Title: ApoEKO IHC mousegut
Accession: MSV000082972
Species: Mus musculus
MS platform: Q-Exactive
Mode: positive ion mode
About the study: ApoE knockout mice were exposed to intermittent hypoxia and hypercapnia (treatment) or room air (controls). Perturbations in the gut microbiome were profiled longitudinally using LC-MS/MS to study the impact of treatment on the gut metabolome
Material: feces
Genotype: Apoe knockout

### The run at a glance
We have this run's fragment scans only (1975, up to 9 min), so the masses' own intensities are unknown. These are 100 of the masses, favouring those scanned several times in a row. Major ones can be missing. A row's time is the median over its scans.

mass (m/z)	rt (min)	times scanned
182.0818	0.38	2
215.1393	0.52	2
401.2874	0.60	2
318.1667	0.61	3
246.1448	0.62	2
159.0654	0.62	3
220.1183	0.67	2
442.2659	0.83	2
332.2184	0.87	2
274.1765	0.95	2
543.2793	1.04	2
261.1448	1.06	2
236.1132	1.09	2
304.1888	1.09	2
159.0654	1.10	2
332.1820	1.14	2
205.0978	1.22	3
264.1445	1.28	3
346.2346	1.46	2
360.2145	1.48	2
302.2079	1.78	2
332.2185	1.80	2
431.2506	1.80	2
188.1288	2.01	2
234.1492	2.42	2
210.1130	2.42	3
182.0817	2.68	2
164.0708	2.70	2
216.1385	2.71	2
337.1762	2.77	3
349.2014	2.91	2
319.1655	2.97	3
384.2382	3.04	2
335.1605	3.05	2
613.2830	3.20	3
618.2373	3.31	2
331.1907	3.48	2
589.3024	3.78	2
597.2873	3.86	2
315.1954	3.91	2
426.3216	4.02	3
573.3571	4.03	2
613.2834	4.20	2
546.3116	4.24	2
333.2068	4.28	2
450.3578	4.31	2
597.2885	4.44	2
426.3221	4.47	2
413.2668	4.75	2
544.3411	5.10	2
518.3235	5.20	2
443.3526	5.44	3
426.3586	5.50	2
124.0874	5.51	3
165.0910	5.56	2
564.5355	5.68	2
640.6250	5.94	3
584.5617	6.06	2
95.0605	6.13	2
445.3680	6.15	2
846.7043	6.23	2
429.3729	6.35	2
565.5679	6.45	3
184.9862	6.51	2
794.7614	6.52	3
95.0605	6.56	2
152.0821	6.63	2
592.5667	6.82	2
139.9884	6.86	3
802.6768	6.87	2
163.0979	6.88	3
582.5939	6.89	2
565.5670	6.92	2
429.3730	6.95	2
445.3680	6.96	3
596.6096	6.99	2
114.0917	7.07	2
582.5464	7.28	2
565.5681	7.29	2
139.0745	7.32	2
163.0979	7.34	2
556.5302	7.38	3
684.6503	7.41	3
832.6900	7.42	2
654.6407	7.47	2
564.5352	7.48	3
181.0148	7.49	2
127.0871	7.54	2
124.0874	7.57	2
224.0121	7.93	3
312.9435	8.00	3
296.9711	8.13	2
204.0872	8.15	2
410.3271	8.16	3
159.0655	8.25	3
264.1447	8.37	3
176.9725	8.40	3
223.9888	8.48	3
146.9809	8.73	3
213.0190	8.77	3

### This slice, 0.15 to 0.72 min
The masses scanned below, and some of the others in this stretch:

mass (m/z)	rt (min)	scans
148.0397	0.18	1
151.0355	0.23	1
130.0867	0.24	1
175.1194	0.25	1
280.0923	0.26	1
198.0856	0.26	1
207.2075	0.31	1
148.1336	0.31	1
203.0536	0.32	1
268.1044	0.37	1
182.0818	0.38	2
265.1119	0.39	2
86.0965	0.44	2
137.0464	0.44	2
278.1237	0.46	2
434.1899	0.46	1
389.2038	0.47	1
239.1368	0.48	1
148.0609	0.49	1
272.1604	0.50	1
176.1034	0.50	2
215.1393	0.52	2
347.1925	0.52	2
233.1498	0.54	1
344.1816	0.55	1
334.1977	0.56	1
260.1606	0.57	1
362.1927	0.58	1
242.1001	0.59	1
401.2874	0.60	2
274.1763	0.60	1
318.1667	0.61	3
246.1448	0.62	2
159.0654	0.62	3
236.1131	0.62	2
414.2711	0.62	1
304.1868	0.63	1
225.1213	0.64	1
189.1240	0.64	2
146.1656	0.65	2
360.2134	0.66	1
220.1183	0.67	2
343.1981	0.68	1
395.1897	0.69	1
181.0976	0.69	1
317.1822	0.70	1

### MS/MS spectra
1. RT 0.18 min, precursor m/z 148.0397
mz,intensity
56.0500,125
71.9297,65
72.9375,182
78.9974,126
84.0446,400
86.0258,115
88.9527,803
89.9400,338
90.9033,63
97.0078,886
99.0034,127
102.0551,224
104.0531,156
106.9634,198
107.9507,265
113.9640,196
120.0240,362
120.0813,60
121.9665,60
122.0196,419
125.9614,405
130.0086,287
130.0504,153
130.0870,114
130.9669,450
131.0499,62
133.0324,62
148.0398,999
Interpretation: Ion formula probably C8H6NO2+. The call may need more than this one scan. Much of the strong signal is not assigned to this ion.

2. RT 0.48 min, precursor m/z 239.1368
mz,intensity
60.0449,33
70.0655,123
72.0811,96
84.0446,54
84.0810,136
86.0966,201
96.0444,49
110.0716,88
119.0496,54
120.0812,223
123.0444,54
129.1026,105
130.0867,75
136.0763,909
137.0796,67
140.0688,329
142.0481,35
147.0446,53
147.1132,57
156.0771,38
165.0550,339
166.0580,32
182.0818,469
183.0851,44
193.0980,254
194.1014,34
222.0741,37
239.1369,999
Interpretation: Ion formula probably C10H20N2NaO3+. Confidence 0.69.
Candidates for C10H20N2O3 [M+Na]+, with the chance of each: Valylvaline, CC(C)C(N)C(=O)NC(C(=O)O)C(C)C, p=0.18 | not listed, p=0.82
Peaks: 70.0655 C4H8N+ | 72.0811 C4H10N+ | 84.0446 C4H6NO+ | 84.0810 C5H10N+ | 86.0966 C5H12N+ | 96.0444 C5H6NO+ | 119.0496 C8H7O+ | 120.0812 C8H10N+ | 123.0444 C7H7O2+ | 129.1026 C6H13N2O+ | 130.0867 C6H12NO2+ | 136.0763 C8H10NO+ | 140.0688 C5H11NNaO2+ | 147.1132 C6H15N2O2+ | 239.1369 precursor

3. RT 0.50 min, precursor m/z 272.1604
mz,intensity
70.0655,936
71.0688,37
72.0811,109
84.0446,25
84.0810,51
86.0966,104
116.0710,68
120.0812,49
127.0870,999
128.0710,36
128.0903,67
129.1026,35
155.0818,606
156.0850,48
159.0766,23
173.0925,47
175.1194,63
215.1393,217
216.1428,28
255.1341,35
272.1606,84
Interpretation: Tentatively Gly-Pro-Val, CC(C)C(NC(=O)C1CCCN1C(=O)CN)C(=O)O or a related isomer (C12H21N3O4, [M+H]+). Confidence 0.67.
Peaks: 70.0655 C4H8N+ | 72.0811 C4H10N+ | 84.0810 C5H10N+ | 86.0966 C5H12N+ | 116.0710 C5H10NO2+ | 120.0812 C8H10N+ | 127.0870 C6H11N2O+ | 155.0818 C7H11N2O2+ | 173.0925 C7H13N2O3+ | 215.1393 C10H19N2O3+ | 272.1606 precursor

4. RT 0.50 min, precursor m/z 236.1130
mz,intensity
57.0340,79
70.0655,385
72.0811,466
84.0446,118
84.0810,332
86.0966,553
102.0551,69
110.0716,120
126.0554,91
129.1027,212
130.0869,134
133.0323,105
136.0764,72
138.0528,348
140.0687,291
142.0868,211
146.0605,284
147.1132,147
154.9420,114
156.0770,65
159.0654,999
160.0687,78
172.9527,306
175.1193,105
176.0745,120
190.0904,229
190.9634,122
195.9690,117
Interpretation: Ion formula probably C9H18NO6+. A better scan would help confirm this. Confidence 0.89.
Peaks: 57.0340 C3H5O+ | 159.0654 C7H11O4+

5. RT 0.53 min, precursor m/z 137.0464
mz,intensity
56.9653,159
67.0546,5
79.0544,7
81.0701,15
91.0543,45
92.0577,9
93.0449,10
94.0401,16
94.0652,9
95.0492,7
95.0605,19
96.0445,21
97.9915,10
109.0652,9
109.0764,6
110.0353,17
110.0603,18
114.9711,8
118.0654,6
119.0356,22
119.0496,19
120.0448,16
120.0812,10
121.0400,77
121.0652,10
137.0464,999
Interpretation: Ion formula probably C5H5N4O+.

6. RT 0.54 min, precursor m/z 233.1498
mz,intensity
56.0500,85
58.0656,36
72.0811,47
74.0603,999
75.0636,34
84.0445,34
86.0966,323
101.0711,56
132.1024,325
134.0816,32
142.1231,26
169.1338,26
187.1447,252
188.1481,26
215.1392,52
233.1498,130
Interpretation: Ion C10H21N2O4+, likely [M+H]+ of C10H20N2O4; structure open. Confidence 0.99. Class: Carboxylic acids and derivatives.
Peaks: 56.0500 C3H6N+ | 72.0811 C4H10N+ | 74.0603 C3H8NO+ | 86.0966 C5H12N+ | 101.0711 C4H9N2O+ | 132.1024 C6H14NO2+ | 187.1447 C9H19N2O2+ | 215.1392 C10H19N2O3+ | 233.1498 precursor

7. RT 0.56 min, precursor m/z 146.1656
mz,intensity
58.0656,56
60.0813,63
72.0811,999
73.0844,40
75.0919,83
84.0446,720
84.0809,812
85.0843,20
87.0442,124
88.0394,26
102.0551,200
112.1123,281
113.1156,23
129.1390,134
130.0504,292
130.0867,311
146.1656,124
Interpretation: C7H19N3, seen as [M+H]+; assigned to spermidine, NCCCCNCCCN. Much of the strong signal is not assigned to this ion.

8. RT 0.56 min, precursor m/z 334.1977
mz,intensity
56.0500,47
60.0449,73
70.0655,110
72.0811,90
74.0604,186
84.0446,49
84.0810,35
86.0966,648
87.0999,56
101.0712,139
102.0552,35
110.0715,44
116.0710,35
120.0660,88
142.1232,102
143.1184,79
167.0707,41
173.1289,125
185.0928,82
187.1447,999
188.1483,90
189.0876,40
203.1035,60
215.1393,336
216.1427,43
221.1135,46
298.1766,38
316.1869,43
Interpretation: Tentatively Leu-Thr-Thr, CC(C)CC(N)C(=O)NC(C(=O)NC(C(=O)O)C(C)O)C(C)O or a related isomer (C14H27N3O6, [M+H]+). Confidence 0.51.
Candidates for C14H27N3O6 [M+H]+, with the chance of each: Leu-Thr-Thr, CC(C)CC(N)C(=O)NC(C(=O)NC(C(=O)O)C(C)O)C(C)O, p=0.28 | Ile-Thr-Thr, CCC(C)C(N)C(=O)NC(C(=O)NC(C(=O)O)C(C)O)C(C)O, p=0.08 | not listed, p=0.64
Peaks: 56.0500 C3H6N+ | 60.0449 C2H6NO+ | 70.0655 C4H8N+ | 72.0811 C4H10N+ | 74.0604 C3H8NO+ | 84.0446 C4H6NO+ | 86.0966 C5H12N+ | 101.0712 C4H9N2O+ | 110.0715 C5H8N3+ | 120.0660 C4H10NO3+ | 142.1232 C8H16NO+ | 143.1184 C7H15N2O+ | 167.0707 C9H11O3+ | 173.1289 C8H17N2O2+ | 185.0928 C8H13N2O3+ | 187.1447 C9H19N2O2+ | 203.1035 C8H15N2O4+ | 215.1393 C10H19N2O3+ | 221.1135 C8H17N2O5+ | 316.1869 C14H26N3O5+

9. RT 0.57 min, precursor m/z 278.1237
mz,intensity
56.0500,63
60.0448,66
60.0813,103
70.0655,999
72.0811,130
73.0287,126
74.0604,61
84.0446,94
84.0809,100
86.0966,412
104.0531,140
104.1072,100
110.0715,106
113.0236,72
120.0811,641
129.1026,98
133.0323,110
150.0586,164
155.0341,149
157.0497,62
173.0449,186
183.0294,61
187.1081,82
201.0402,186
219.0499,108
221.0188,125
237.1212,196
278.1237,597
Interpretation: Ion formula probably C11H20NO7+. The call may need more than this one scan. Confidence 0.64.
Candidates for C11H20NO7 [M]+, with the chance of each: C[N+](C)(C)CCOC(=O)CC(O)(CC(=O)O)C(=O)O, p=0.16 | C[N+](C)(C)CCOC(=O)C(O)(CC(=O)O)CC(=O)O, p=0.06 | C[N+](C)(C)CCOC(=O)CC(C(=O)O)C(O)C(=O)O, p=0.06 | C[N+](C)(C)CCOC(=O)C(O)C(CC(=O)O)C(=O)O, p=0.04 | not listed, p=0.68
Peaks: 56.0500 C3H6N+ | 60.0448 C2H6NO+ | 60.0813 C3H10N+ | 70.0655 C4H8N+ | 72.0811 C4H10N+ | 73.0287 C3H5O2+ | 74.0604 C3H8NO+ | 84.0446 C4H6NO+ | 84.0809 C5H10N+ | 86.0966 C5H12N+ | 104.1072 C5H14NO+ | 113.0236 C5H5O3+ | 120.0811 C8H10N+ | 157.0497 C7H9O4+ | 173.0449 C7H9O5+ | 183.0294 C8H7O5+ | 201.0402 C8H9O6+ | 219.0499 C8H11O7+ | 278.1237 precursor

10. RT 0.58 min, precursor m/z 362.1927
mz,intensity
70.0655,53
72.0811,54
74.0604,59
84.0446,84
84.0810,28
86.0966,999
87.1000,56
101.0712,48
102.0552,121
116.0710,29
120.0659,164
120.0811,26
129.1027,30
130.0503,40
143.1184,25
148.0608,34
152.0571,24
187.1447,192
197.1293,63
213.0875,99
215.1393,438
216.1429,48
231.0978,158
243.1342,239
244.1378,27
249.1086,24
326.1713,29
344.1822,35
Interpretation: Ion C15H28N3O7+, likely [M+H]+ of C15H27N3O7; structure open. Confidence 0.99. Class: Polypeptides.
Candidates for C15H27N3O7 [M+H]+, with the chance of each: Leu-Glu-Thr, CC(C)CC(N)C(=O)NC(CCC(=O)O)C(=O)NC(C(=O)O)C(C)O, p=0.09 | Ile-Glu-Thr, CCC(C)C(N)C(=O)NC(CCC(=O)O)C(=O)NC(C(=O)O)C(C)O, p=0.05 | Leu-Thr-Glu, CC(C)CC(N)C(=O)NC(C(=O)NC(CCC(=O)O)C(=O)O)C(C)O, p=0.04 | not listed, p=0.82
Peaks: 70.0655 C4H8N+ | 72.0811 C4H10N+ | 74.0604 C3H8NO+ | 84.0446 C4H6NO+ | 86.0966 C5H12N+ | 101.0712 C4H9N2O+ | 102.0552 C4H8NO2+ | 120.0659 C4H10NO3+ | 187.1447 C9H19N2O2+ | 197.1293 C10H17N2O2+ | 213.0875 C9H13N2O4+ | 215.1393 C10H19N2O3+ | 231.0978 C9H15N2O5+ | 243.1342 C11H19N2O4+

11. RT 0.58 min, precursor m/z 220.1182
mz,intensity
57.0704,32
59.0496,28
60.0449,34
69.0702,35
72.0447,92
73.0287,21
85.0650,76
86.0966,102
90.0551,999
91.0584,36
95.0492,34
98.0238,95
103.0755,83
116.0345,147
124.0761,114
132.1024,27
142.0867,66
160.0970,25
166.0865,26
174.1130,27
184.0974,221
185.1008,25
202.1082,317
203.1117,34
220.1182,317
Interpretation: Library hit: pantothenic acid; C9H17NO5; [M+H]+; O=C(O)CCNC(=O)C(O)C(C)(C)CO.
Peaks: 57.0704 C4H9+ | 59.0496 C3H7O+ | 69.0702 C5H9+ | 72.0447 C3H6NO+ | 73.0287 C3H5O2+ | 85.0650 C5H9O+ | 86.0966 C5H12N+ | 90.0551 C3H8NO2+ | 95.0492 C6H7O+ | 98.0238 C4H4NO2+ | 103.0755 C5H11O2+ | 116.0345 C4H6NO3+ | 124.0761 C7H10NO+ | 142.0867 C7H12NO2+ | 160.0970 C7H14NO3+ | 166.0865 C9H12NO2+ | 174.1130 C8H16NO3+ | 184.0974 C9H14NO3+ | 202.1082 C9H16NO4+ | 220.1182 precursor

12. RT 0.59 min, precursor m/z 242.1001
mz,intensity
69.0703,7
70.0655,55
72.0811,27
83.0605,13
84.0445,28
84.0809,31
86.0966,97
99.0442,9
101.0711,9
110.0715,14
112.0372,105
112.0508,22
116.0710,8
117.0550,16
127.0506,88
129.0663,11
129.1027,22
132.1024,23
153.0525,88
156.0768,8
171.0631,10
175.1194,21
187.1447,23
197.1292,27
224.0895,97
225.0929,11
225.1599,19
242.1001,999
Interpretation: Appears at about the same time as scan 11, and the two masses fit one molecule, C9H17NO5, as [M+H]+ there and [M+Na]+ here. Likely pantothenic acid, CC(C)(CO)C(O)C(=O)NCCC(=O)O (C9H17NO5, [M+Na]+). A better scan would help confirm this. Confidence 0.71.
Candidates for C9H17NO5 [M+Na]+, with the chance of each: pantothenic acid, CC(C)(CO)C(O)C(=O)NCCC(=O)O, p=0.71 | not listed, p=0.29
Peaks: 69.0703 C5H9+ | 70.0655 C4H8N+ | 72.0811 C4H10N+ | 84.0445 C4H6NO+ | 84.0809 C5H10N+ | 86.0966 C5H12N+ | 99.0442 C5H7O2+ | 112.0372 C3H7NNaO2+ | 116.0710 C5H10NO2+ | 117.0550 C5H9O3+ | 132.1024 C6H14NO2+ | 153.0525 C6H10NaO3+ | 171.0631 C6H12NaO4+ | 224.0895 C9H15NNaO4+ | 242.1001 precursor

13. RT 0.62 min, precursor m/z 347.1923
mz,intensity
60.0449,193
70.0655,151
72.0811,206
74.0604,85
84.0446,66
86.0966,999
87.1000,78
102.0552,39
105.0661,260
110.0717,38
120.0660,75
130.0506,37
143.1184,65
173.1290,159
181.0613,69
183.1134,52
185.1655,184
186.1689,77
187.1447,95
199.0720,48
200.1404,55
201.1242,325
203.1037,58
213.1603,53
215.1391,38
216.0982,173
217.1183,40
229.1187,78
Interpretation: Tentatively Leu-Gln-Ser, CC(C)CC(N)C(=O)NC(CCC(N)=O)C(=O)NC(CO)C(=O)O or a related isomer (C14H26N4O6, [M+H]+). Confidence 0.51.
Peaks: 60.0449 C2H6NO+ | 70.0655 C4H8N+ | 72.0811 C4H10N+ | 74.0604 C3H8NO+ | 84.0446 C4H6NO+ | 86.0966 C5H12N+ | 105.0661 C3H9N2O2+ | 120.0660 C4H10NO3+ | 143.1184 C7H15N2O+ | 173.1290 C8H17N2O2+ | 181.0613 C8H9N2O3+ | 183.1134 C9H15N2O2+ | 185.1655 C10H21N2O+ | 187.1447 C9H19N2O2+ | 199.0720 C8H11N2O4+ | 200.1404 C9H18N3O2+ | 201.1242 C9H17N2O3+ | 203.1037 C8H15N2O4+ | 213.1603 C11H21N2O2+ | 216.0982 C8H14N3O4+ | 217.1183 C9H17N2O4+ | 229.1187 C10H17N2O4+

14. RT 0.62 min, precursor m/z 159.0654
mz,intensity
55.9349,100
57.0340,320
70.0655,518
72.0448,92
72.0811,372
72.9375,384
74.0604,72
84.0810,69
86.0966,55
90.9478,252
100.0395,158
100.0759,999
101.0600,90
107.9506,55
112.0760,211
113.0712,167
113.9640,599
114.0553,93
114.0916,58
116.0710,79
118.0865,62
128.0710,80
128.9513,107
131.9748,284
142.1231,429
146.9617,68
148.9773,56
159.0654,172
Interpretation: By mass alone: 114.0553 C5H8NO2+, 113.0712 C5H9N2O+, 101.0600 C5H9O2+, 100.0395 C4H6NO2+, 57.0340 C3H5O+. No formula scored well. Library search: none.

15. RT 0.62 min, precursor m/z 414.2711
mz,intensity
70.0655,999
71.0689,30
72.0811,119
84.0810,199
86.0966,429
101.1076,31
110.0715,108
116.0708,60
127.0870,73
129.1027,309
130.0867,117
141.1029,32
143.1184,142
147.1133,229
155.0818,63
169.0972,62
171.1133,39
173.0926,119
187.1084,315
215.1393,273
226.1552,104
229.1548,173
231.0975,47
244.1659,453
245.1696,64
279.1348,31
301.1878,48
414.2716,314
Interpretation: Ion C19H36N5O5+, likely [M+H]+ of C19H35N5O5; structure open. Confidence 0.97. Class: Polypeptides.
Candidates for C19H35N5O5 [M+H]+, with the chance of each: CC(C)CC(N)C(=O)NCC(=O)N1CCCC1C(=O)NC(CCCCN)C(=O)O (in silico), p=0.13 | CCC(C)C(N)C(=O)NCC(=O)N1CCCC1C(=O)NC(CCCCN)C(=O)O (in silico), p=0.06 | not listed, p=0.81
Peaks: 70.0655 C4H8N+ | 72.0811 C4H10N+ | 84.0810 C5H10N+ | 86.0966 C5H12N+ | 110.0715 C5H8N3+ | 116.0708 C5H10NO2+ | 127.0870 C6H11N2O+ | 129.1027 C6H13N2O+ | 130.0867 C6H12NO2+ | 143.1184 C7H15N2O+ | 147.1133 C6H15N2O2+ | 155.0818 C7H11N2O2+ | 169.0972 C8H13N2O2+ | 173.0926 C7H13N2O3+ | 187.1084 C8H15N2O3+ | 215.1393 C10H19N2O3+ | 226.1552 C11H20N3O2+ | 229.1548 C11H21N2O3+ | 231.0975 C9H15N2O5+ | 244.1659 C11H22N3O3+ | 301.1878 C13H25N4O4+ | 414.2716 precursor

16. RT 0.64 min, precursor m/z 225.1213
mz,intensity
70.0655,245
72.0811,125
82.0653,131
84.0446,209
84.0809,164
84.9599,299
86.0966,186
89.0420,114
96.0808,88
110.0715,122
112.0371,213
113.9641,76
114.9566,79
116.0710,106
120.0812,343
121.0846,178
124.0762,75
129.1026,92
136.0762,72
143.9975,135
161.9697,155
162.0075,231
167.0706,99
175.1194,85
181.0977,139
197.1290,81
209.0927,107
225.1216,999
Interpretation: Composition C9H18N2NaO3+; not identified further. This ion alone may not settle the call.

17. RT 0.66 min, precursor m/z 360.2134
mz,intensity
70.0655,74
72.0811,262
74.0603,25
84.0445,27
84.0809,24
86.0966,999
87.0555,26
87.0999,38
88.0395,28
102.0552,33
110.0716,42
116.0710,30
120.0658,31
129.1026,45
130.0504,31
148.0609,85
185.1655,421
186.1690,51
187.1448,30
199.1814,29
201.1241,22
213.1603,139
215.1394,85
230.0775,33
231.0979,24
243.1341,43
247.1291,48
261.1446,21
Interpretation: Ion C16H30N3O6+, likely [M+H]+ of C16H29N3O6; structure open. Confidence 0.96.
Candidates for C16H29N3O6 [M+H]+, with the chance of each: Val-Ile-Glu, CCC(C)C(NC(=O)C(N)C(C)C)C(=O)NC(CCC(=O)O)C(=O)O, p=0.06 | Leu-Val-Glu, CC(C)CC(N)C(=O)NC(C(=O)NC(CCC(=O)O)C(=O)O)C(C)C, p=0.04 | Ile-Val-Glu, CCC(C)C(N)C(=O)NC(C(=O)NC(CCC(=O)O)C(=O)O)C(C)C, p=0.04 | not listed, p=0.86
Peaks: 70.0655 C4H8N+ | 72.0811 C4H10N+ | 86.0966 C5H12N+ | 110.0716 C5H8N3+ | 129.1026 C6H13N2O+ | 148.0609 C5H10NO4+ | 185.1655 C10H21N2O+ | 213.1603 C11H21N2O2+ | 215.1394 C10H19N2O3+ | 243.1341 C11H19N2O4+ | 247.1291 C10H19N2O5+

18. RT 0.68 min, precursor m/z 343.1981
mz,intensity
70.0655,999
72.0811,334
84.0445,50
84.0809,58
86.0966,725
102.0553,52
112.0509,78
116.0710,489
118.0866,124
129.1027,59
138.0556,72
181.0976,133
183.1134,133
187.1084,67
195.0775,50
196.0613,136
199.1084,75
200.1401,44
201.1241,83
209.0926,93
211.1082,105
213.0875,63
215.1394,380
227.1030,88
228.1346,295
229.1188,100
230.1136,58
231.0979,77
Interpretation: Tentatively Leu-Asn-Pro, CC(C)CC(N)C(=O)NC(CC(N)=O)C(=O)N1CCCC1C(=O)O or a related isomer (C15H26N4O5, [M+H]+). Confidence 0.51.
Candidates for C15H26N4O5 [M+H]+, with the chance of each: Leu-Asn-Pro, CC(C)CC(N)C(=O)NC(CC(N)=O)C(=O)N1CCCC1C(=O)O, p=0.38 | Ile-Asn-Pro, CCC(C)C(N)C(=O)NC(CC(N)=O)C(=O)N1CCCC1C(=O)O, p=0.07 | not listed, p=0.55
Peaks: 70.0655 C4H8N+ | 72.0811 C4H10N+ | 84.0445 C4H6NO+ | 84.0809 C5H10N+ | 86.0966 C5H12N+ | 102.0553 C4H8NO2+ | 112.0509 C4H6N3O+ | 116.0710 C5H10NO2+ | 118.0866 C5H12NO2+ | 129.1027 C6H13N2O+ | 138.0556 C7H8NO2+ | 181.0976 C9H13N2O2+ | 183.1134 C9H15N2O2+ | 187.1084 C8H15N2O3+ | 195.0775 C9H11N2O3+ | 196.0613 C9H10NO4+ | 199.1084 C9H15N2O3+ | 200.1401 C9H18N3O2+ | 201.1241 C9H17N2O3+ | 209.0926 C10H13N2O3+ | 211.1082 C10H15N2O3+ | 213.0875 C9H13N2O4+ | 215.1394 C10H19N2O3+ | 227.1030 C10H15N2O4+ | 228.1346 C10H18N3O3+ | 229.1188 C10H17N2O4+ | 230.1136 C9H16N3O4+ | 231.0979 C9H15N2O5+

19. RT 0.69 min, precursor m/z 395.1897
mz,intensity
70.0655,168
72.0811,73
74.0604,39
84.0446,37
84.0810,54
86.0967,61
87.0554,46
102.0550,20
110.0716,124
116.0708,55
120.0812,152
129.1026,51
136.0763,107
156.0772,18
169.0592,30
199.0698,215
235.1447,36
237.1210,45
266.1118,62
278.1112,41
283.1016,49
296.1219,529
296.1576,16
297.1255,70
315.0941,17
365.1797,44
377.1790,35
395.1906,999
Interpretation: Ion C16H28N4NaO6+, likely [M+Na]+ of C16H28N4O6; structure open. Confidence 0.97. Class: Polypeptides.
Candidates for C16H28N4O6 [M+Na]+, with the chance of each: CC(N)C(=O)NC(CO)C(=O)N1CCCC1C(=O)NC(C(=O)O)C(C)C (in silico), p=0.21 | not listed, p=0.79
Peaks: 70.0655 C4H8N+ | 72.0811 C4H10N+ | 74.0604 C3H8NO+ | 84.0446 C4H6NO+ | 84.0810 C5H10N+ | 86.0967 C5H12N+ | 87.0554 C3H7N2O+ | 110.0716 C5H8N3+ | 116.0708 C5H10NO2+ | 120.0812 C8H10N+ | 129.1026 C6H13N2O+ | 136.0763 C8H10NO+ | 169.0592 C5H10N2NaO3+ | 199.0698 C6H12N2NaO4+ | 235.1447 C13H19N2O2+ | 237.1210 C10H18N2NaO3+ | 266.1118 C10H17N3NaO4+ | 278.1112 C11H17N3NaO4+ | 283.1016 C9H16N4NaO5+ | 296.1219 C11H19N3NaO5+ | 365.1797 C15H26N4NaO5+ | 377.1790 C16H26N4NaO5+ | 395.1906 precursor

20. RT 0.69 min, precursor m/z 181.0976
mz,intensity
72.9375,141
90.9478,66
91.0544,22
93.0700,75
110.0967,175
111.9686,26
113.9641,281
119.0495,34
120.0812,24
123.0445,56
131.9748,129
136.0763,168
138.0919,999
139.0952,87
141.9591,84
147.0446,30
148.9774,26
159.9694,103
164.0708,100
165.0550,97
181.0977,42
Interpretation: Composition C9H13N2O2+; not identified further. Confidence 0.92.
Peaks: 93.0700 C7H9+ | 110.0967 C7H12N+ | 123.0445 C7H7O2+ | 136.0763 C8H10NO+ | 138.0919 C8H12NO+ | 164.0708 C9H10NO2+ | 181.0977 precursor

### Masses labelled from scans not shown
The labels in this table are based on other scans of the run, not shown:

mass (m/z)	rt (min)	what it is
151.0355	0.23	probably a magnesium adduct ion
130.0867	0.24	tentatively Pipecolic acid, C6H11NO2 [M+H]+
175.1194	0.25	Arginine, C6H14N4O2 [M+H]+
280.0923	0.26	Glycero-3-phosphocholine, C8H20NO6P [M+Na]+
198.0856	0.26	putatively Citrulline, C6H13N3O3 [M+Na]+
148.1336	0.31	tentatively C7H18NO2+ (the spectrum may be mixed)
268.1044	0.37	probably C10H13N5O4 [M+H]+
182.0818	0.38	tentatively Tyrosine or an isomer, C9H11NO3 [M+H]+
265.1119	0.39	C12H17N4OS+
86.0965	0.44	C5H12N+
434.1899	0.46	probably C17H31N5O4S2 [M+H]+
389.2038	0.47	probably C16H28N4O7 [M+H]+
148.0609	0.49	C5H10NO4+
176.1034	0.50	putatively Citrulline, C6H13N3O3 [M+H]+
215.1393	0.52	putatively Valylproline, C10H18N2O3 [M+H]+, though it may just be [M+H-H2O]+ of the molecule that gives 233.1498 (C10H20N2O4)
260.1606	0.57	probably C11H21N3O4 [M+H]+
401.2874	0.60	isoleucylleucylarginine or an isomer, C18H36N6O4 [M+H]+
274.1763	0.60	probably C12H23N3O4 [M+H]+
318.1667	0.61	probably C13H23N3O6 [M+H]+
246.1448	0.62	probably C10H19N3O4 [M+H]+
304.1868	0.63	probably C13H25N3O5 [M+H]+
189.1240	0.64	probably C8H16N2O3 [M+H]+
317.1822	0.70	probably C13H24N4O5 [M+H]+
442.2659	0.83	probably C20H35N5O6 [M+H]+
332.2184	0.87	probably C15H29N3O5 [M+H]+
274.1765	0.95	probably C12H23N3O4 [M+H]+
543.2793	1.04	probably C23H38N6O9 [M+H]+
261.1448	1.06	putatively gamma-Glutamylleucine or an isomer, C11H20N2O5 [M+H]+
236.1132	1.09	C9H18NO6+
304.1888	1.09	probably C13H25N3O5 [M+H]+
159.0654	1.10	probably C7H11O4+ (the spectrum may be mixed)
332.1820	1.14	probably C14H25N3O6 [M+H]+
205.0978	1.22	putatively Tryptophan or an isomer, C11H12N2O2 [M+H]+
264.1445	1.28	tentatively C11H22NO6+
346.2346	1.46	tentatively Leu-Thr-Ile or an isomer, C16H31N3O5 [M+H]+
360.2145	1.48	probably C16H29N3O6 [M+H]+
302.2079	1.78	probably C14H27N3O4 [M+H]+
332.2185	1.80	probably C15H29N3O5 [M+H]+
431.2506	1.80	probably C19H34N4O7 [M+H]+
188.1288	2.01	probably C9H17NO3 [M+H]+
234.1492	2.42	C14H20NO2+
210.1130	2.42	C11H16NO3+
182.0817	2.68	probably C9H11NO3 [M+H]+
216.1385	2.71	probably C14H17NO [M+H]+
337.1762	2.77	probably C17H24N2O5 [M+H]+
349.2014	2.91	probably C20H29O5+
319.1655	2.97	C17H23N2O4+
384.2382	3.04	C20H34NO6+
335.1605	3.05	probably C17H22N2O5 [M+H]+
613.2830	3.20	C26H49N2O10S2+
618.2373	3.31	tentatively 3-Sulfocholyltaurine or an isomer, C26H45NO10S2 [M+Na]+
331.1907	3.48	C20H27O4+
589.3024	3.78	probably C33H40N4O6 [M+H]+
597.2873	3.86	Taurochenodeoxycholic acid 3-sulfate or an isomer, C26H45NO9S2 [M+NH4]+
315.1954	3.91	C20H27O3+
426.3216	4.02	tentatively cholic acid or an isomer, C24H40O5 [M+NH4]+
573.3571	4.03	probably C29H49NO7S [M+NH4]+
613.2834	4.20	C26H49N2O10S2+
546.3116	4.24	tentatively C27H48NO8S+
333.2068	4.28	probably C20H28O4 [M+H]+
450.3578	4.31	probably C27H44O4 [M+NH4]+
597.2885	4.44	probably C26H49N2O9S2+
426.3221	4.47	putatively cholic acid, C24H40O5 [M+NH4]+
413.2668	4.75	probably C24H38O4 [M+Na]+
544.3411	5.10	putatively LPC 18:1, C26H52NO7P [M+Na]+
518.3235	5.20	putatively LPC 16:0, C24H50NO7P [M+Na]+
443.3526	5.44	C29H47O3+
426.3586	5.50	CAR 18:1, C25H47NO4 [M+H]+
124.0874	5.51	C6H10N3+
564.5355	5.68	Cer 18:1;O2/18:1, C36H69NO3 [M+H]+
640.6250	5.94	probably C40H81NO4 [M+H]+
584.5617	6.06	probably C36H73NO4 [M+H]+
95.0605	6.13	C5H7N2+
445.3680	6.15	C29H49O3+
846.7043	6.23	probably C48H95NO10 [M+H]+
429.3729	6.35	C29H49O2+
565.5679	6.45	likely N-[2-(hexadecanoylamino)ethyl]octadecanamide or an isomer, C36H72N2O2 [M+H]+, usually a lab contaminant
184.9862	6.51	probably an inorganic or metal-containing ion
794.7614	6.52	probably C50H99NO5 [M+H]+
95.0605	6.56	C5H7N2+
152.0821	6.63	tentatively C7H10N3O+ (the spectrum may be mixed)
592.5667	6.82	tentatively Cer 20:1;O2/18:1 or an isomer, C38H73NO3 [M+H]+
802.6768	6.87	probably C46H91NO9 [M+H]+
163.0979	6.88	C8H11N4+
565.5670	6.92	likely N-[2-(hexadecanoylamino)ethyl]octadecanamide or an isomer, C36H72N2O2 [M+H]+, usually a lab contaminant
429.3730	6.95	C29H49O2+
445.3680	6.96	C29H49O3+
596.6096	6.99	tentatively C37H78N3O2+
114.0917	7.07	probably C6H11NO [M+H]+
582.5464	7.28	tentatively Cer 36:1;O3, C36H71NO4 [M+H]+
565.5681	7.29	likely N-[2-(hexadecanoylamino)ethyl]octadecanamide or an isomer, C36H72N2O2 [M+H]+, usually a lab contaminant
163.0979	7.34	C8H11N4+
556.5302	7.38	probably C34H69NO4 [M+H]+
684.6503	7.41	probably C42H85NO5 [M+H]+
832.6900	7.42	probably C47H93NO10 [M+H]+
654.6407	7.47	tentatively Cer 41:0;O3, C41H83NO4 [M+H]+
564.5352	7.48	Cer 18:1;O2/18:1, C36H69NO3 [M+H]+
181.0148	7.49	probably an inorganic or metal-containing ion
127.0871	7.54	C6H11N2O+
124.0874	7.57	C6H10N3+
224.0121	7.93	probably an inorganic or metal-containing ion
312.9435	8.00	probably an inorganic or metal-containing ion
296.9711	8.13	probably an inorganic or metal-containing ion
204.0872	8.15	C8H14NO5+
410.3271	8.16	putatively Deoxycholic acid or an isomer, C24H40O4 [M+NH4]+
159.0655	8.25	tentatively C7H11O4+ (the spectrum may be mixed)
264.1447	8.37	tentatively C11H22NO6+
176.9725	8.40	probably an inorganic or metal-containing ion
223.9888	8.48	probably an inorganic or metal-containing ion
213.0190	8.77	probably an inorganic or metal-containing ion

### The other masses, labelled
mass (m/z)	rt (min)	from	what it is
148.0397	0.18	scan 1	tentatively C8H6NO2+ (the spectrum may be mixed)
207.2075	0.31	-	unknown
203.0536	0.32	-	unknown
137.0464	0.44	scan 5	tentatively C5H5N4O+
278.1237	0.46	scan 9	tentatively C11H20NO7+
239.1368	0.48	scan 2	tentatively C10H20N2NaO3+
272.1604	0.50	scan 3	tentatively Gly-Pro-Val or an isomer, C12H21N3O4 [M+H]+
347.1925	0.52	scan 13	tentatively Leu-Gln-Ser or an isomer, C14H26N4O6 [M+H]+
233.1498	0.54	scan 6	probably C10H20N2O4 [M+H]+
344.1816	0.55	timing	probably [M+H-H2O]+ of the molecule that gives 362.1927 (C15H27N3O7)
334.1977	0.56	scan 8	tentatively Leu-Thr-Thr or an isomer, C14H27N3O6 [M+H]+
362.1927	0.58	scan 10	probably C15H27N3O7 [M+H]+
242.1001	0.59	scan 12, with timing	probably [M+Na]+ of the molecule that gives 220.1183 (putatively pantothenic acid)
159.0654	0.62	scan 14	unknown
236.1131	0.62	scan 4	tentatively C9H18NO6+
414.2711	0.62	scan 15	probably C19H35N5O5 [M+H]+
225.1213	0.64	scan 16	probably C9H18N2NaO3+
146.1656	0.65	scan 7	likely spermidine, C7H19N3 [M+H]+ (the spectrum may be mixed)
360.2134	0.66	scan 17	probably C16H29N3O6 [M+H]+
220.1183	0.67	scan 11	putatively pantothenic acid, C9H17NO5 [M+H]+
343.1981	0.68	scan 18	tentatively Leu-Asn-Pro or an isomer, C15H26N4O5 [M+H]+
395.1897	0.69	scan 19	probably C16H28N4O6 [M+Na]+
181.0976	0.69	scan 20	C9H13N2O2+
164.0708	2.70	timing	probably [M+H-H2O]+ of the molecule that gives 182.0817 (C9H11NO3)
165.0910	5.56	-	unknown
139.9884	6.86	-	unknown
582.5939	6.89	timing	probably [M+NH4]+ of the molecule that gives 565.5670 (likely N-[2-(hexadecanoylamino)ethyl]octadecanamide or an isomer), usually a lab contaminant
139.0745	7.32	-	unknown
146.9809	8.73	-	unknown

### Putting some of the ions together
- At 0.58 min, 2 masses probably come from one molecule, C15H27N3O7: 362.1927 [M+H]+ and 344.1816 [M+H-H2O]+.
- At 0.67 min, 2 masses probably come from one molecule, putatively pantothenic acid (C9H17NO5): 220.1183 [M+H]+ and 242.1001 [M+Na]+.
- At 2.68 min, 2 masses probably come from one molecule, C9H11NO3: 182.0817 [M+H]+ and 164.0708 [M+H-H2O]+.
- At 6.92 min, 2 masses probably come from one molecule, likely N-[2-(hexadecanoylamino)ethyl]octadecanamide or an isomer (C36H72N2O2), usually a lab contaminant: 565.5670 [M+H]+ and 582.5939 [M+NH4]+.